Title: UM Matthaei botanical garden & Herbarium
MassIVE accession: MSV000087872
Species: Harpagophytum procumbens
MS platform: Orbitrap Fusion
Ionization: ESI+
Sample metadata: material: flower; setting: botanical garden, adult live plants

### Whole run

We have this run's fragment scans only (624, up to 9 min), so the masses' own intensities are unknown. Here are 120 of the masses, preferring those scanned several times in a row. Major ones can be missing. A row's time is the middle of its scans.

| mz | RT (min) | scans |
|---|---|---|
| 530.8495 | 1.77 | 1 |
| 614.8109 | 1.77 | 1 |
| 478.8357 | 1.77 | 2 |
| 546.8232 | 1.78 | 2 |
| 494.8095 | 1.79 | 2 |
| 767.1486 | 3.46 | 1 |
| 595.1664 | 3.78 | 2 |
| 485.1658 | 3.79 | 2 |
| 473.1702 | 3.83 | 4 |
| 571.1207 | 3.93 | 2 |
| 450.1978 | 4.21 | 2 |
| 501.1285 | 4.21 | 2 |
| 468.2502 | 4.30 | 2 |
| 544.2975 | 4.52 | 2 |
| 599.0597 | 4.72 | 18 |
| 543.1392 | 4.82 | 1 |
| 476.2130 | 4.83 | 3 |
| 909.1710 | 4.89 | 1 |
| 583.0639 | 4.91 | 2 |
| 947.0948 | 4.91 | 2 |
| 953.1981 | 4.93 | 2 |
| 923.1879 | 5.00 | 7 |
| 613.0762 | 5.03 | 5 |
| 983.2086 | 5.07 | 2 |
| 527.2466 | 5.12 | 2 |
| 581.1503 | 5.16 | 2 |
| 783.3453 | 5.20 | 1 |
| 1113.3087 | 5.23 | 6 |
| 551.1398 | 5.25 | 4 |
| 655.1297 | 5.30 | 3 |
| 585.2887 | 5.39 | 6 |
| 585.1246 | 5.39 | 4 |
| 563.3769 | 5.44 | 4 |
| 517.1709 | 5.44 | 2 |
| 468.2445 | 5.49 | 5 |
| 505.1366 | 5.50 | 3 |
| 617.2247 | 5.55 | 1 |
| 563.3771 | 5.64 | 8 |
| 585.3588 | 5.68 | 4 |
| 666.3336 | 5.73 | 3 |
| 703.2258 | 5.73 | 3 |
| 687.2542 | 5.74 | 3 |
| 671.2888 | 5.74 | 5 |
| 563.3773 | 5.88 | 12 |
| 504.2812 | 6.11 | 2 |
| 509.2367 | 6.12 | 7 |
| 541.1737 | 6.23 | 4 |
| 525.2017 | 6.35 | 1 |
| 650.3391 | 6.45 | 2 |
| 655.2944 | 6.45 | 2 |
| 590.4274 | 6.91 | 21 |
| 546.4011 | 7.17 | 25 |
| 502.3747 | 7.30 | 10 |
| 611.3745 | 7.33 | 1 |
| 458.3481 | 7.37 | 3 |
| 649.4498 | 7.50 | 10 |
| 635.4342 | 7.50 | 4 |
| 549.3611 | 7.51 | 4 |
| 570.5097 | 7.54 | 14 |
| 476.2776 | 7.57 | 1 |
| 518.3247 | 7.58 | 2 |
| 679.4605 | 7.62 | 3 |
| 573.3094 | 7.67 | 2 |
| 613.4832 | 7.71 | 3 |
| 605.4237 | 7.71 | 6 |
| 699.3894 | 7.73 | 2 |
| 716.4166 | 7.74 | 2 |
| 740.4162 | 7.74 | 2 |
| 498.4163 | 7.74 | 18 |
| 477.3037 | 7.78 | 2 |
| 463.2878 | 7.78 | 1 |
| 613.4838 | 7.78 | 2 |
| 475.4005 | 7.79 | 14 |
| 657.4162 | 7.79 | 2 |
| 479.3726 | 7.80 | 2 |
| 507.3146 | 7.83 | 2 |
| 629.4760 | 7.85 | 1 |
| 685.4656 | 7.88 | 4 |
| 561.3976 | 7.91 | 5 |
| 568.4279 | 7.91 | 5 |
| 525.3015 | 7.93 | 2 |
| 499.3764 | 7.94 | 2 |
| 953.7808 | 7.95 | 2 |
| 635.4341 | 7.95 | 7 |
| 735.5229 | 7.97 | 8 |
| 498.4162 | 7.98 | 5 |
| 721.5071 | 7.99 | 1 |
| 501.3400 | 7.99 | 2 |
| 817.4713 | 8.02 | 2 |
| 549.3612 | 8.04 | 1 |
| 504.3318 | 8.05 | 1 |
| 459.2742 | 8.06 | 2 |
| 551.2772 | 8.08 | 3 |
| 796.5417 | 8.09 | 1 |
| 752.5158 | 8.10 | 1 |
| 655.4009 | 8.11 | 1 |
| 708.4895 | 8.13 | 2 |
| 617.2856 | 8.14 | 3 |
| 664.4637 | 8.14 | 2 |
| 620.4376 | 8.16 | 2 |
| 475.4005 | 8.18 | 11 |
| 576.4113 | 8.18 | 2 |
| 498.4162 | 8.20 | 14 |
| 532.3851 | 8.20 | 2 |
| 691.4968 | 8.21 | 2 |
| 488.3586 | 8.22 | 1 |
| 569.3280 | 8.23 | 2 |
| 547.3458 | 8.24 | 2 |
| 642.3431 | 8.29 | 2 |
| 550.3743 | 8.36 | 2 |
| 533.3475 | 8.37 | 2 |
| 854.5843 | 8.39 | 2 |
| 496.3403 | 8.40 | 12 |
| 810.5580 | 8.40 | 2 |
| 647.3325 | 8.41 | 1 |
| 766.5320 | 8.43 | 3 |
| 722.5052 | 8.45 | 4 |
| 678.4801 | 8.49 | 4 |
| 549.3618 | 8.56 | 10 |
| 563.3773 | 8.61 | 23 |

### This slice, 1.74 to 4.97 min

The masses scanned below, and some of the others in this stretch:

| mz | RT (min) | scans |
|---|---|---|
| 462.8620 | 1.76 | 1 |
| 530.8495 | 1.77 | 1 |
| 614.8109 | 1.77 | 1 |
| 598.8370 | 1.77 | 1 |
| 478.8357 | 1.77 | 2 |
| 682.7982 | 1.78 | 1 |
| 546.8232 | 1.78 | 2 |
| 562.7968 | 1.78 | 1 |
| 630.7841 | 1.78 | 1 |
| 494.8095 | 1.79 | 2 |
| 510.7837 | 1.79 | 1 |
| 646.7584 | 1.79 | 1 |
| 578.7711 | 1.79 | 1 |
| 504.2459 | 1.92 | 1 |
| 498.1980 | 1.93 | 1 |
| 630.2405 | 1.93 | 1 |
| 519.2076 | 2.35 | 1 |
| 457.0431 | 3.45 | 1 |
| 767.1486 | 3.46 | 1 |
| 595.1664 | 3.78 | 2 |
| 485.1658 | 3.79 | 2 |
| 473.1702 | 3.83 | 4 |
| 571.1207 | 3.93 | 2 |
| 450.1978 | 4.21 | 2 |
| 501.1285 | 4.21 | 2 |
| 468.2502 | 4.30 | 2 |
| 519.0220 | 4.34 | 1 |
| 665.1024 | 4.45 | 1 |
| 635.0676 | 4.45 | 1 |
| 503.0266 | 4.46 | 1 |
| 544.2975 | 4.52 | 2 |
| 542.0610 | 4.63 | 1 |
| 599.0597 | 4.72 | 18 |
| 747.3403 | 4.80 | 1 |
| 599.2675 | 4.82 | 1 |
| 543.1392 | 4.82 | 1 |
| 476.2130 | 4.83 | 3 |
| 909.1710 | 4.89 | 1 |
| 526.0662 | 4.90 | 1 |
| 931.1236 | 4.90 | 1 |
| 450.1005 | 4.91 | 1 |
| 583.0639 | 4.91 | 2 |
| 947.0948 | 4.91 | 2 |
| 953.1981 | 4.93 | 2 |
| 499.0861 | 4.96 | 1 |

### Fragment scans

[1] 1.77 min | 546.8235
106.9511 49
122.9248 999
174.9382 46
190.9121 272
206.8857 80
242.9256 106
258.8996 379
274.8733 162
Reads as inorganic or metal-containing ion. (p = 0.80)

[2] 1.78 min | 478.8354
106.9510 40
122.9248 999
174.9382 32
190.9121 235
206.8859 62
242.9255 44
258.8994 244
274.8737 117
Reads as inorganic or metal-containing ion. (p = 0.80)

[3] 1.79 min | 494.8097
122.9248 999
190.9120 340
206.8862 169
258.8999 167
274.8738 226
Reads as inorganic or metal-containing ion. (p = 0.80)

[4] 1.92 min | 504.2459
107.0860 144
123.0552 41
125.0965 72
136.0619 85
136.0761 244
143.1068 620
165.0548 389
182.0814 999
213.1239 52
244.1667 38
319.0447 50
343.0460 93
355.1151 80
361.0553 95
Fragments with one fitting formula: 143.1068 C8H15O2+, 136.0761 C8H10NO+, 136.0619 C5H6N5+, 125.0965 C8H13O+, 107.0860 C8H11+.

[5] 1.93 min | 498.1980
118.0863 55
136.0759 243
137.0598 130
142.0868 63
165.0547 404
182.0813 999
Best ion formula, uncertain: C23H32NO11+. (p = 0.53).
Peak formulas, by exact mass: 118.0863 C5H12NO2+; 136.0759 C8H10NO+; 137.0598 C8H9O2+; 142.0868 C7H12NO2+; 165.0547 C9H9O3+; 182.0813 C9H12NO3+

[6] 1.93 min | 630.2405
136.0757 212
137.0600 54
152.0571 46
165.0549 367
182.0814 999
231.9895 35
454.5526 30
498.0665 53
Formula candidates: C29H44NO10S2+, score 0.50.

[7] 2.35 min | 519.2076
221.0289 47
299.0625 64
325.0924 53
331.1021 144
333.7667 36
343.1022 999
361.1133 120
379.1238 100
Best formula C23H34O13 as [M+H]+; not identified further.
Peak formulas, by exact mass: 221.0289 C7H9O8+; 299.0625 C9H15O11+; 325.0924 C15H17O8+ (loss of C8H18O5); 331.1021 C14H19O9+ (loss of C9H16O4); 343.1022 C15H19O9+ (loss of C8H16O4); 361.1133 C15H21O10+ (loss of C8H14O3); 379.1238 C15H23O11+ (loss of C8H12O2)

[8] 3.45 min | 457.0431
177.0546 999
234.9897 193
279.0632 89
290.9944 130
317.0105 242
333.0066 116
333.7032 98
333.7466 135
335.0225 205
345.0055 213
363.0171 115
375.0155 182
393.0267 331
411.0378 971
Mass differences fit CH2O2 to 411.0378, CH2O2 + H2O to 393.0267. Formula candidates: C18H17O12S+, score 0.58; C21H14ClN2O8+, score 0.09. If C18H17O12S+: fragment formulas: 411.0378 C17H15O10S+, 393.0267 C17H13O9S+, 375.0155 C17H11O8S+, 363.0171 C16H11O8S+, 345.0055 C16H9O7S+, 335.0225 C15H11O7S+, 333.0066 C15H9O7S+, 317.0105 C15H9O6S+, 234.9897 C7H7O7S+, 177.0546 C10H9O3+.

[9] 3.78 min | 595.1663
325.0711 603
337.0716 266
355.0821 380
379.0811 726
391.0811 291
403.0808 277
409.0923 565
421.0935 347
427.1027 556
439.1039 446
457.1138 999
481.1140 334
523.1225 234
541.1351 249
[M+H]+, C27H30O15, O=c1cc(-c2ccc(O)cc2)oc2c(C3OC(CO)C(O)C(O)C3O)c(O)c(C3OC(CO)C(O)C(O)C3O)c(O)c12, Vicenin 2 [level 2] Could also be 5,7-dihydroxy-3-(4-hydroxyphenyl)-6,8-bis[3,4,5-trihydroxy-6-(hydroxymethyl)oxan-2-yl]chromen-4-one (O=c1c(-c2ccc(O)cc2)coc2c(C3OC(CO)C(O)C(O)C3O)c(O)c(C3OC(CO)C(O)C(O)C3O)c(O)c12). (Phenylpropanoids and polyketides / Flavonoids).
Peak formulas, by exact mass: 325.0711 C18H13O6+; 337.0716 C19H13O6+; 355.0821 C19H15O7+; 427.1027 C22H19O9+ (loss of C5H12O6); 457.1138 C23H21O10+ (loss of C4H10O5); 481.1140 C25H21O10+; 523.1225 C27H23O11+; 541.1351 C27H25O12+ (loss of 3 H2O)

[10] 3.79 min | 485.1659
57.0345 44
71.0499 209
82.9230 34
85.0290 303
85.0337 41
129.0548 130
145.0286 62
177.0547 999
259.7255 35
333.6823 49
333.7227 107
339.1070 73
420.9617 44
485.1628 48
The ion is C22H29O12+. (p = 1.00).
Peak formulas, by exact mass: 57.0345 C3H5O+; 71.0499 C4H7O+; 85.0290 C4H5O2+; 129.0548 C6H9O3+; 145.0286 C9H5O2+; 177.0547 C10H9O3+; 339.1070 C16H19O8+ (loss of C6H10O4); 485.1628 C22H29O12+ precursor

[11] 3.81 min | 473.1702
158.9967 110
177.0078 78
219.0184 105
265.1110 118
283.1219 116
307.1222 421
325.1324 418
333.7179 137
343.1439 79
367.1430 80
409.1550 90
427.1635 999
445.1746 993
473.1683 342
Reads as metal adduct ion. (p = 0.50)

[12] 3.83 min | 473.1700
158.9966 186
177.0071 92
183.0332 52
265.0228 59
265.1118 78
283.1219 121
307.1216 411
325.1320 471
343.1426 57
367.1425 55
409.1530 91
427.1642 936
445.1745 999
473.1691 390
Reads as metal adduct ion. (p = 0.50)

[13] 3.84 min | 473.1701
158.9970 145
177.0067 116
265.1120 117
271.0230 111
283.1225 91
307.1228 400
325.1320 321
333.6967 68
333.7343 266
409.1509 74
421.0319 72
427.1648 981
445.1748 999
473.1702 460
Reads as metal adduct ion. (p = 0.50)

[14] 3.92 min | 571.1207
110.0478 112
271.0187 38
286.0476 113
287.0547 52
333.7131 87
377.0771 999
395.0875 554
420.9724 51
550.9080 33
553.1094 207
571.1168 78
Mass differences fit H2O to 553.1094, C6H8O6 to 395.0875.

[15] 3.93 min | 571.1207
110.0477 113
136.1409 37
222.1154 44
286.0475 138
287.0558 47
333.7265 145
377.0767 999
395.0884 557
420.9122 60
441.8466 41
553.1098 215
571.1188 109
Mass differences fit H2O to 553.1098, C6H8O6 to 395.0884. Formula candidates: C26H23N2O13+, score 0.15.

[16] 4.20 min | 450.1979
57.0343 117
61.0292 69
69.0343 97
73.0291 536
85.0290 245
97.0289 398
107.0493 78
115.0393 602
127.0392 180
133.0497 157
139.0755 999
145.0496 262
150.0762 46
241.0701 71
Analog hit: Gaultherin | COC(=O)c1ccccc1OC1OC(COC2OCC(O)C(O)C2O)C(O)C(O)C1O | [M+NH4]+ | delta -13.9793 | +H2 -O. 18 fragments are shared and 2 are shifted. Formula C19H28O11, [M+NH4]+. Likely change: a carbonyl reduced to CH2. The formula is firmer than the structure.
Peak formulas, by exact mass: 57.0343 C3H5O+; 61.0292 C2H5O2+; 69.0343 C4H5O+; 73.0291 C3H5O2+; 85.0290 C4H5O2+; 97.0289 C5H5O2+; 107.0493 C7H7O+; 115.0393 C5H7O3+; 127.0392 C6H7O3+; 133.0497 C5H9O4+; 139.0755 C8H11O2+; 145.0496 C6H9O4+; 241.0701 C11H13O6+

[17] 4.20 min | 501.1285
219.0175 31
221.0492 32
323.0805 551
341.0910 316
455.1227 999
Mass differences fit CH2O2 to 455.1227. Formula candidates: C19H25N4O10S+, score 0.36.

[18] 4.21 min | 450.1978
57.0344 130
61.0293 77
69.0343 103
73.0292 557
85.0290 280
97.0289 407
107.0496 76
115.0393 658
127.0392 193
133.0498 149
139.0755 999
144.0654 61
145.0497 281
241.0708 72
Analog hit: Gaultherin | COC(=O)c1ccccc1OC1OC(COC2OCC(O)C(O)C2O)C(O)C(O)C1O | [M+NH4]+ | delta -13.9793 | +H2 -O. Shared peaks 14, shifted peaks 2. Formula C19H28O11, [M+NH4]+. Suggests a carbonyl reduced to CH2. The link is tentative.
Peak formulas, by exact mass: 57.0344 C3H5O+; 61.0293 C2H5O2+; 69.0343 C4H5O+; 73.0292 C3H5O2+; 85.0290 C4H5O2+; 97.0289 C5H5O2+; 107.0496 C7H7O+; 115.0393 C5H7O3+; 127.0392 C6H7O3+; 133.0498 C5H9O4+; 139.0755 C8H11O2+; 145.0497 C6H9O4+; 241.0708 C11H13O6+

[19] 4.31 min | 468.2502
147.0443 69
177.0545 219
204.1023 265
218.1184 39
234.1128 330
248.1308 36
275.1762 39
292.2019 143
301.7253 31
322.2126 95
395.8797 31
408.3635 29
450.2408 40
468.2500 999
Tentatively COc1cc(C=CC(=O)NCCCCNCCCNC(=O)C=Cc2ccc(O)cc2)ccc1O or a related isomer (C26H33N3O5, [M+H]+). (p = 0.52).
Candidates for C26H33N3O5 [M+H]+, with the chance of each: COc1cc(C=CC(=O)NCCCCNCCCNC(=O)C=Cc2ccc(O)cc2)ccc1O, p=0.04; COc1cc(C=CC(=O)NCCCN(CCCCN)C(=O)C=Cc2ccc(O)cc2)ccc1O, p=0.04; COc1cc(C=CC(=O)NCCCNCCCCNC(=O)C=Cc2ccc(O)cc2)ccc1O, p=0.03; COc1cc(C=CC(=O)N(CCCCN)CCCNC(=O)C=Cc2ccc(O)cc2)ccc1O, p=0.03; something else, p=0.86
Peak formulas, by exact mass: 147.0443 C9H7O2+; 177.0545 C10H9O3+; 204.1023 C12H14NO2+; 218.1184 C13H16NO2+; 234.1128 C13H16NO3+; 248.1308 C17H16N2+•; 275.1762 C16H23N2O2+ (loss of C10H11NO3); 292.2019 C16H26N3O2+ (loss of C10H8O3); 322.2126 C17H28N3O3+ (loss of C9H6O2); 450.2408 C26H32N3O4+ (loss of H2O); 468.2500 C26H34N3O5+ precursor

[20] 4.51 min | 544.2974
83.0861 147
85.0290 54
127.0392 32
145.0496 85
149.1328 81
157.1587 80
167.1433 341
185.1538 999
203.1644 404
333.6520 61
Ion C23H46NO13+, likely [M+NH4]+ of C23H42O13; structure open. (p = 0.99).
Peak formulas, by exact mass: 83.0861 C6H11+; 85.0290 C4H5O2+; 145.0496 C6H9O4+; 149.1328 C11H17+; 157.1587 C10H21O+; 167.1433 C11H19O+; 185.1538 C11H21O2+; 203.1644 C11H23O3+

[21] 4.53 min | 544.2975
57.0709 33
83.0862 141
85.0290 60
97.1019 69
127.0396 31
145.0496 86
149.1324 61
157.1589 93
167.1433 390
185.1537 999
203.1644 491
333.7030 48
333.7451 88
Ion C23H46NO13+, likely [M+NH4]+ of C23H42O13; structure open. (p = 0.99).
Peak formulas, by exact mass: 83.0862 C6H11+; 85.0290 C4H5O2+; 97.1019 C7H13+; 145.0496 C6H9O4+; 149.1324 C11H17+; 157.1589 C10H21O+; 167.1433 C11H19O+; 185.1537 C11H21O2+; 203.1644 C11H23O3+

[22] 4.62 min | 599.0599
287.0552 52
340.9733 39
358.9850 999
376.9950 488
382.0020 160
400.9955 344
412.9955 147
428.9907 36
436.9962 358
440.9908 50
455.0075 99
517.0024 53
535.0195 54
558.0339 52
Formula candidates: C15H24N2O21P+, score 0.10.

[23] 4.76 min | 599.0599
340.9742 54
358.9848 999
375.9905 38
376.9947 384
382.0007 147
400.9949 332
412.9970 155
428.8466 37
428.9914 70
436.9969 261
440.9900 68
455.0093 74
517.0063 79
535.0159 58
Formula candidates: C15H24N2O21P+, score 0.14.

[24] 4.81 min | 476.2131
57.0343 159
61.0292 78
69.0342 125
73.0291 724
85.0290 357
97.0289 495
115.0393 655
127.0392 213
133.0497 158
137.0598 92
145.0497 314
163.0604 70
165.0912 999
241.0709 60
Ion C21H34NO11+, likely [M+NH4]+ of C21H30O11; structure open. (p = 1.00). Likely class: Organooxygen compounds.
Candidates for C21H30O11 [M+NH4]+, with the chance of each: Gein, C=CCc1ccc(OC2OC(COC3OCC(O)C(O)C3O)C(O)C(O)C2O)c(OC)c1, p=0.44; something else, p=0.56
Peak formulas, by exact mass: 57.0343 C3H5O+; 61.0292 C2H5O2+; 69.0342 C4H5O+; 73.0291 C3H5O2+; 85.0290 C4H5O2+; 97.0289 C5H5O2+; 115.0393 C5H7O3+; 127.0392 C6H7O3+; 133.0497 C5H9O4+; 137.0598 C8H9O2+; 145.0497 C6H9O4+; 163.0604 C6H11O5+; 165.0912 C10H13O2+; 241.0709 C11H13O6+

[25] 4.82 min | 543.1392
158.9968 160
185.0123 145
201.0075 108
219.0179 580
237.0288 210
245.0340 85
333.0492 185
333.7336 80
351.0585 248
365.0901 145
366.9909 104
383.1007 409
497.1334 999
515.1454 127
Mass differences fit CO to 515.1454, CH2O2 to 497.1334.

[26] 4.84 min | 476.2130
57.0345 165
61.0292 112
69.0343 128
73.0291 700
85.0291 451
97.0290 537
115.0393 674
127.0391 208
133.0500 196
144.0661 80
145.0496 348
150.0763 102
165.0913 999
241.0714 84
Ion C21H34NO11+, likely [M+NH4]+ of C21H30O11; structure open. (p = 1.00). Likely class: Organooxygen compounds.
Candidates for C21H30O11 [M+NH4]+, with the chance of each: Gein, C=CCc1ccc(OC2OC(COC3OCC(O)C(O)C3O)C(O)C(O)C2O)c(OC)c1, p=0.44; something else, p=0.56
Peak formulas, by exact mass: 57.0345 C3H5O+; 61.0292 C2H5O2+; 69.0343 C4H5O+; 73.0291 C3H5O2+; 85.0291 C4H5O2+; 97.0290 C5H5O2+; 115.0393 C5H7O3+; 127.0391 C6H7O3+; 133.0500 C5H9O4+; 145.0496 C6H9O4+; 150.0763 C5H12NO4+; 165.0913 C10H13O2+; 241.0714 C11H13O6+

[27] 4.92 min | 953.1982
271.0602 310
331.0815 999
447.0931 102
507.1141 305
Best ion formula, uncertain: C44H41O24+. (p = 0.73).
Peak formulas, by exact mass: 271.0602 C15H11O5+; 331.0815 C17H15O7+; 447.0931 C21H19O11+; 507.1141 C23H23O13+

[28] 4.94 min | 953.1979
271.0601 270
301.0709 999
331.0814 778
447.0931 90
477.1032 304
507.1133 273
Best ion formula, uncertain: C44H41O24+. (p = 0.75).
Peak formulas, by exact mass: 271.0601 C15H11O5+; 301.0709 C16H13O6+; 331.0814 C17H15O7+; 447.0931 C21H19O11+; 477.1032 C22H21O12+; 507.1133 C23H23O13+

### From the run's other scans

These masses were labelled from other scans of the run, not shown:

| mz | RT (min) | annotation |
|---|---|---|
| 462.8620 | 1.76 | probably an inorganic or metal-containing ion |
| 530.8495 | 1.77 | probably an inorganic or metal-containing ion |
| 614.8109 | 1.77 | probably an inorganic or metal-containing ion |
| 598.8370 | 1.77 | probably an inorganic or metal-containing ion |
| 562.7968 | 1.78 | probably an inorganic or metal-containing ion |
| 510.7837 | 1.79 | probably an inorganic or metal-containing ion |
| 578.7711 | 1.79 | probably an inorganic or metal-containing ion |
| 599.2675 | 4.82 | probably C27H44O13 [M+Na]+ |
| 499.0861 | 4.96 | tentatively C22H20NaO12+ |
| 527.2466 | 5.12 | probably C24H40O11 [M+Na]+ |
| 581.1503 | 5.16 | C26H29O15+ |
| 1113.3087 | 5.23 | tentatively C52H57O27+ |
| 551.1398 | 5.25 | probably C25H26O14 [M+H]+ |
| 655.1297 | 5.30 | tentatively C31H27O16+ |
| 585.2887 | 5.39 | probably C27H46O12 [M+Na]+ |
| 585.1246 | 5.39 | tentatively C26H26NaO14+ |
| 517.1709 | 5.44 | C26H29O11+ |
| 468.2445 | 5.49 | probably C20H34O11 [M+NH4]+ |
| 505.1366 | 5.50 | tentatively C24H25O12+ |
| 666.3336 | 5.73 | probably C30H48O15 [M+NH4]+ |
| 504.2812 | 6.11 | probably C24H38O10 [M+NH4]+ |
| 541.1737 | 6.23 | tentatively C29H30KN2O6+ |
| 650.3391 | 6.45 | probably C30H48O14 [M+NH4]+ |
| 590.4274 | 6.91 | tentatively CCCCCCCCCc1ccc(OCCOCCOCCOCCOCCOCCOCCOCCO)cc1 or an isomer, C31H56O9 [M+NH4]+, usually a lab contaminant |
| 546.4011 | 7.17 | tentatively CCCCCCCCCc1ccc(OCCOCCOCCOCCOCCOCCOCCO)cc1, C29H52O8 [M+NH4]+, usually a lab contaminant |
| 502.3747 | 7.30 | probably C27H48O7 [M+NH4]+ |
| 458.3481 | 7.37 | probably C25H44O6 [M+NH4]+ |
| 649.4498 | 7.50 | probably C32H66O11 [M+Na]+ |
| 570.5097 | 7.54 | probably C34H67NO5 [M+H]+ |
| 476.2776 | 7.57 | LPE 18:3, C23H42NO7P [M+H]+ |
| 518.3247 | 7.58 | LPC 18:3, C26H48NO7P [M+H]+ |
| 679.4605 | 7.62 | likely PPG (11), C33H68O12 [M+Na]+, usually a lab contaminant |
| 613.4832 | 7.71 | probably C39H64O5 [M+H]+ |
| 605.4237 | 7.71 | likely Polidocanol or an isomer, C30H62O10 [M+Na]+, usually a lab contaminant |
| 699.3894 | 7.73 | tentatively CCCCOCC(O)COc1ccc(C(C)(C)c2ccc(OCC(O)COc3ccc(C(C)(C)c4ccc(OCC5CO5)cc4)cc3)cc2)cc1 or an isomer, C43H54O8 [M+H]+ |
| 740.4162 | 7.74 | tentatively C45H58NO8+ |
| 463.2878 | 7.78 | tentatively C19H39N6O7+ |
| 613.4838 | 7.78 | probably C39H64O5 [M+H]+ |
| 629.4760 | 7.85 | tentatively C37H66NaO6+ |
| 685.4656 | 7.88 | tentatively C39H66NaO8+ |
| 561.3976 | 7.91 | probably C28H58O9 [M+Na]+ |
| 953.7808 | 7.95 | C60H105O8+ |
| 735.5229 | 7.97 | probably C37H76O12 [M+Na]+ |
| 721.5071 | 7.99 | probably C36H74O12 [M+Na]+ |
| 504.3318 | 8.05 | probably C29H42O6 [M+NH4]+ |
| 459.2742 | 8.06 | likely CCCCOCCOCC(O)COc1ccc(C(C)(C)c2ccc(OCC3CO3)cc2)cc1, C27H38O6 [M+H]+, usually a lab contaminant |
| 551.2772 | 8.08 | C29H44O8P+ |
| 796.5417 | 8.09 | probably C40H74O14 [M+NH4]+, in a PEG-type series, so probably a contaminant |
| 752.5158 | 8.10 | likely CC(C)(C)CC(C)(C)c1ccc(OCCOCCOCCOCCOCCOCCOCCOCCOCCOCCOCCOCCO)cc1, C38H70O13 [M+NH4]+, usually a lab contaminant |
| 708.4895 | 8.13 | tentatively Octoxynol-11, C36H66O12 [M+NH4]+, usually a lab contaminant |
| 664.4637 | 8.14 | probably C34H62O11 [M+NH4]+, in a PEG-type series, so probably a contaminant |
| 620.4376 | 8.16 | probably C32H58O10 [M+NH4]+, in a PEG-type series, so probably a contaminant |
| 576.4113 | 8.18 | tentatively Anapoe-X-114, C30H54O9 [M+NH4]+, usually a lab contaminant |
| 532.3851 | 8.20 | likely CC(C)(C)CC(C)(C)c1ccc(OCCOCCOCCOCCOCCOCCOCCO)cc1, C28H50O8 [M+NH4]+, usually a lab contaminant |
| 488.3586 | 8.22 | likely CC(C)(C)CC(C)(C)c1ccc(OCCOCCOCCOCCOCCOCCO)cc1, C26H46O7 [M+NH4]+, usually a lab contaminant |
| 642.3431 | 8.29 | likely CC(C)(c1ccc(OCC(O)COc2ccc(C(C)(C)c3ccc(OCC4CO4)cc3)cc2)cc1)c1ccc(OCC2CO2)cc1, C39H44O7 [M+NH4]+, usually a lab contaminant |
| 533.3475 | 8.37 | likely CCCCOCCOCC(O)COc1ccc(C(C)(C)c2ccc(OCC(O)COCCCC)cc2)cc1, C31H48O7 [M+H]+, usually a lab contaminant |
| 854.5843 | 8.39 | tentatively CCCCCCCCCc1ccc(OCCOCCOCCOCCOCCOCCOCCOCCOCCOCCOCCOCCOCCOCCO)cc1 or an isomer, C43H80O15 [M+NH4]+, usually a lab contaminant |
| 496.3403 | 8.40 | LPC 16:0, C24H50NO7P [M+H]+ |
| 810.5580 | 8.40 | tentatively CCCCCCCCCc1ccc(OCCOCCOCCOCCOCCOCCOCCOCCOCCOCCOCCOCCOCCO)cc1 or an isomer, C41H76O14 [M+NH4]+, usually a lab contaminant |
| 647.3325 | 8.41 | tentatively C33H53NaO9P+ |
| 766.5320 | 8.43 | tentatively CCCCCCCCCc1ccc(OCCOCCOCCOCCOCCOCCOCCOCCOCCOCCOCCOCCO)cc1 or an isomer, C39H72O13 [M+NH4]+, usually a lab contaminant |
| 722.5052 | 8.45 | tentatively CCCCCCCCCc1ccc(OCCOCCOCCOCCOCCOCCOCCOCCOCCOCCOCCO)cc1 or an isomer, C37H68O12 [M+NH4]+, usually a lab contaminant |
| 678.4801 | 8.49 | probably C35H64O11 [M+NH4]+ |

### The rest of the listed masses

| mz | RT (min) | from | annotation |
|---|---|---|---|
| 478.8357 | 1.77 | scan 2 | probably an inorganic or metal-containing ion |
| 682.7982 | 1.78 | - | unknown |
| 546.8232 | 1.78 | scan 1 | probably an inorganic or metal-containing ion |
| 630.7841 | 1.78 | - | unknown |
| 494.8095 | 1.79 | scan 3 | probably an inorganic or metal-containing ion |
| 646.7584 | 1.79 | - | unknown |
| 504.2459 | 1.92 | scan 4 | unknown |
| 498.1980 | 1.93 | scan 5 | tentatively C23H32NO11+ |
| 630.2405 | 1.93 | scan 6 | unknown |
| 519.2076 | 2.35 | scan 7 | probably C23H34O13 [M+H]+ |
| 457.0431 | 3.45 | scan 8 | unknown |
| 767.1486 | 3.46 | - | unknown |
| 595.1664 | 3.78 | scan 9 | putatively Vicenin 2 or an isomer, C27H30O15 [M+H]+ |
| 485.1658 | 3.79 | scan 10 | C22H29O12+ |
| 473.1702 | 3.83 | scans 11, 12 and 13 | probably a metal adduct ion |
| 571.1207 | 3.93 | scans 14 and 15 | unknown |
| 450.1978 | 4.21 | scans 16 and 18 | probably C19H28O11 [M+NH4]+ |
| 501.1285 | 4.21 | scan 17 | unknown |
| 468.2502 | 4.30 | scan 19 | tentatively COc1cc(C=CC(=O)NCCCCNCCCNC(=O)C=Cc2ccc(O)cc2)ccc1O or an isomer, C26H33N3O5 [M+H]+ |
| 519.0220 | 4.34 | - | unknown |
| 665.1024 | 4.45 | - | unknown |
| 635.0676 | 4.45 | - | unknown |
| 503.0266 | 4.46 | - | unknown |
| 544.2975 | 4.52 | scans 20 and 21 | probably C23H42O13 [M+NH4]+ |
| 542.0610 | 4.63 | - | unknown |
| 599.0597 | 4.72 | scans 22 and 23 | unknown |
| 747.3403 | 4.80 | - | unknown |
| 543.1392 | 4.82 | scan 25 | unknown |
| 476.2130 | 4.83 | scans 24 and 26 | probably C21H30O11 [M+NH4]+ |
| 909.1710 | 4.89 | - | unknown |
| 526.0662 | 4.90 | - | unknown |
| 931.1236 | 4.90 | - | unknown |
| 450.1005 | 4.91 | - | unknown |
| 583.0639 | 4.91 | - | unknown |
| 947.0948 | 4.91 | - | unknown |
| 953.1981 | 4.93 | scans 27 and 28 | tentatively C44H41O24+ |
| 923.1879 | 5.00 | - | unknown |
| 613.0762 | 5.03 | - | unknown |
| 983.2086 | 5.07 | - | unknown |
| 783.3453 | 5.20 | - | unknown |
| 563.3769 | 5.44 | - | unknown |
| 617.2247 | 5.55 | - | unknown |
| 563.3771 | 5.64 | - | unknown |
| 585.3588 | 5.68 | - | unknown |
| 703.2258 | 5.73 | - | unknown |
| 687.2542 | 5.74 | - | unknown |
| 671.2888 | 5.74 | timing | probably [M+Na]+ of the molecule that gives 666.3336 (C30H48O15) |
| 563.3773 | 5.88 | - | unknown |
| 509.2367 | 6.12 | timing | probably [M+Na]+ of the molecule that gives 504.2812 (C24H38O10) |
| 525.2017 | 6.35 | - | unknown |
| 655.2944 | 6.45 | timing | probably [M+Na]+ of the molecule that gives 650.3391 (C30H48O14) |
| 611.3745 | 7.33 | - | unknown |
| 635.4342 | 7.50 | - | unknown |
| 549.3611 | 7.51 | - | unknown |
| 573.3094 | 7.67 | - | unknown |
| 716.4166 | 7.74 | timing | probably [M+NH4]+ of the molecule that gives 699.3894 (C43H54O8) |
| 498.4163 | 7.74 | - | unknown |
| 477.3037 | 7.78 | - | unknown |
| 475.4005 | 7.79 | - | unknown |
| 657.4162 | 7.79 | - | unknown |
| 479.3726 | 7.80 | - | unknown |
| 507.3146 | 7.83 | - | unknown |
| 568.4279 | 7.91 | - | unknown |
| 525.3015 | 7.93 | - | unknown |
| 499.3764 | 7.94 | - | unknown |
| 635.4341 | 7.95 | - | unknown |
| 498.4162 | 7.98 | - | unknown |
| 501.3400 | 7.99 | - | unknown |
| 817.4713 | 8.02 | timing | probably [M+K]+ of the molecule that gives 796.5417 (C40H74O14), in a PEG-type series, so probably a contaminant |
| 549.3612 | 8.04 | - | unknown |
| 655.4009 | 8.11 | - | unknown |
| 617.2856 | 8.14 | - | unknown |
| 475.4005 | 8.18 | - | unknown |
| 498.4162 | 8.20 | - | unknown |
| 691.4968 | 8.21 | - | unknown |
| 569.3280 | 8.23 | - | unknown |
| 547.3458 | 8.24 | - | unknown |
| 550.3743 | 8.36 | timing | probably [M+NH4]+ of the molecule that gives 533.3475 (C31H48O7), usually a lab contaminant |
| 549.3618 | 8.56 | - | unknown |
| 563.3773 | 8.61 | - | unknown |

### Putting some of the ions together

- At 5.73 min, 2 masses probably come from one molecule, C30H48O15: 666.3336 [M+NH4]+ and 671.2888 [M+Na]+.
- At 6.11 min, 2 masses probably come from one molecule, C24H38O10: 504.2812 [M+NH4]+ and 509.2367 [M+Na]+.
- At 6.45 min, 2 masses probably come from one molecule, C30H48O14: 650.3391 [M+NH4]+ and 655.2944 [M+Na]+.
- At 7.73 min, 2 masses probably come from one molecule, tentatively CCCCOCC(O)COc1ccc(C(C)(C)c2ccc(OCC(O)COc3ccc(C(C)(C)c4ccc(OCC5CO5)cc4)cc3)cc2)cc1 or an isomer (C43H54O8): 699.3894 [M+H]+ and 716.4166 [M+NH4]+.
- At 8.09 min, 2 masses probably come from one molecule, C40H74O14, in a PEG-type series, so probably a contaminant: 796.5417 [M+NH4]+ and 817.4713 [M+K]+.
- At 8.37 min, 2 masses probably come from one molecule, likely CCCCOCCOCC(O)COc1ccc(C(C)(C)c2ccc(OCC(O)COCCCC)cc2)cc1 (C31H48O7), usually a lab contaminant: 533.3475 [M+H]+ and 550.3743 [M+NH4]+.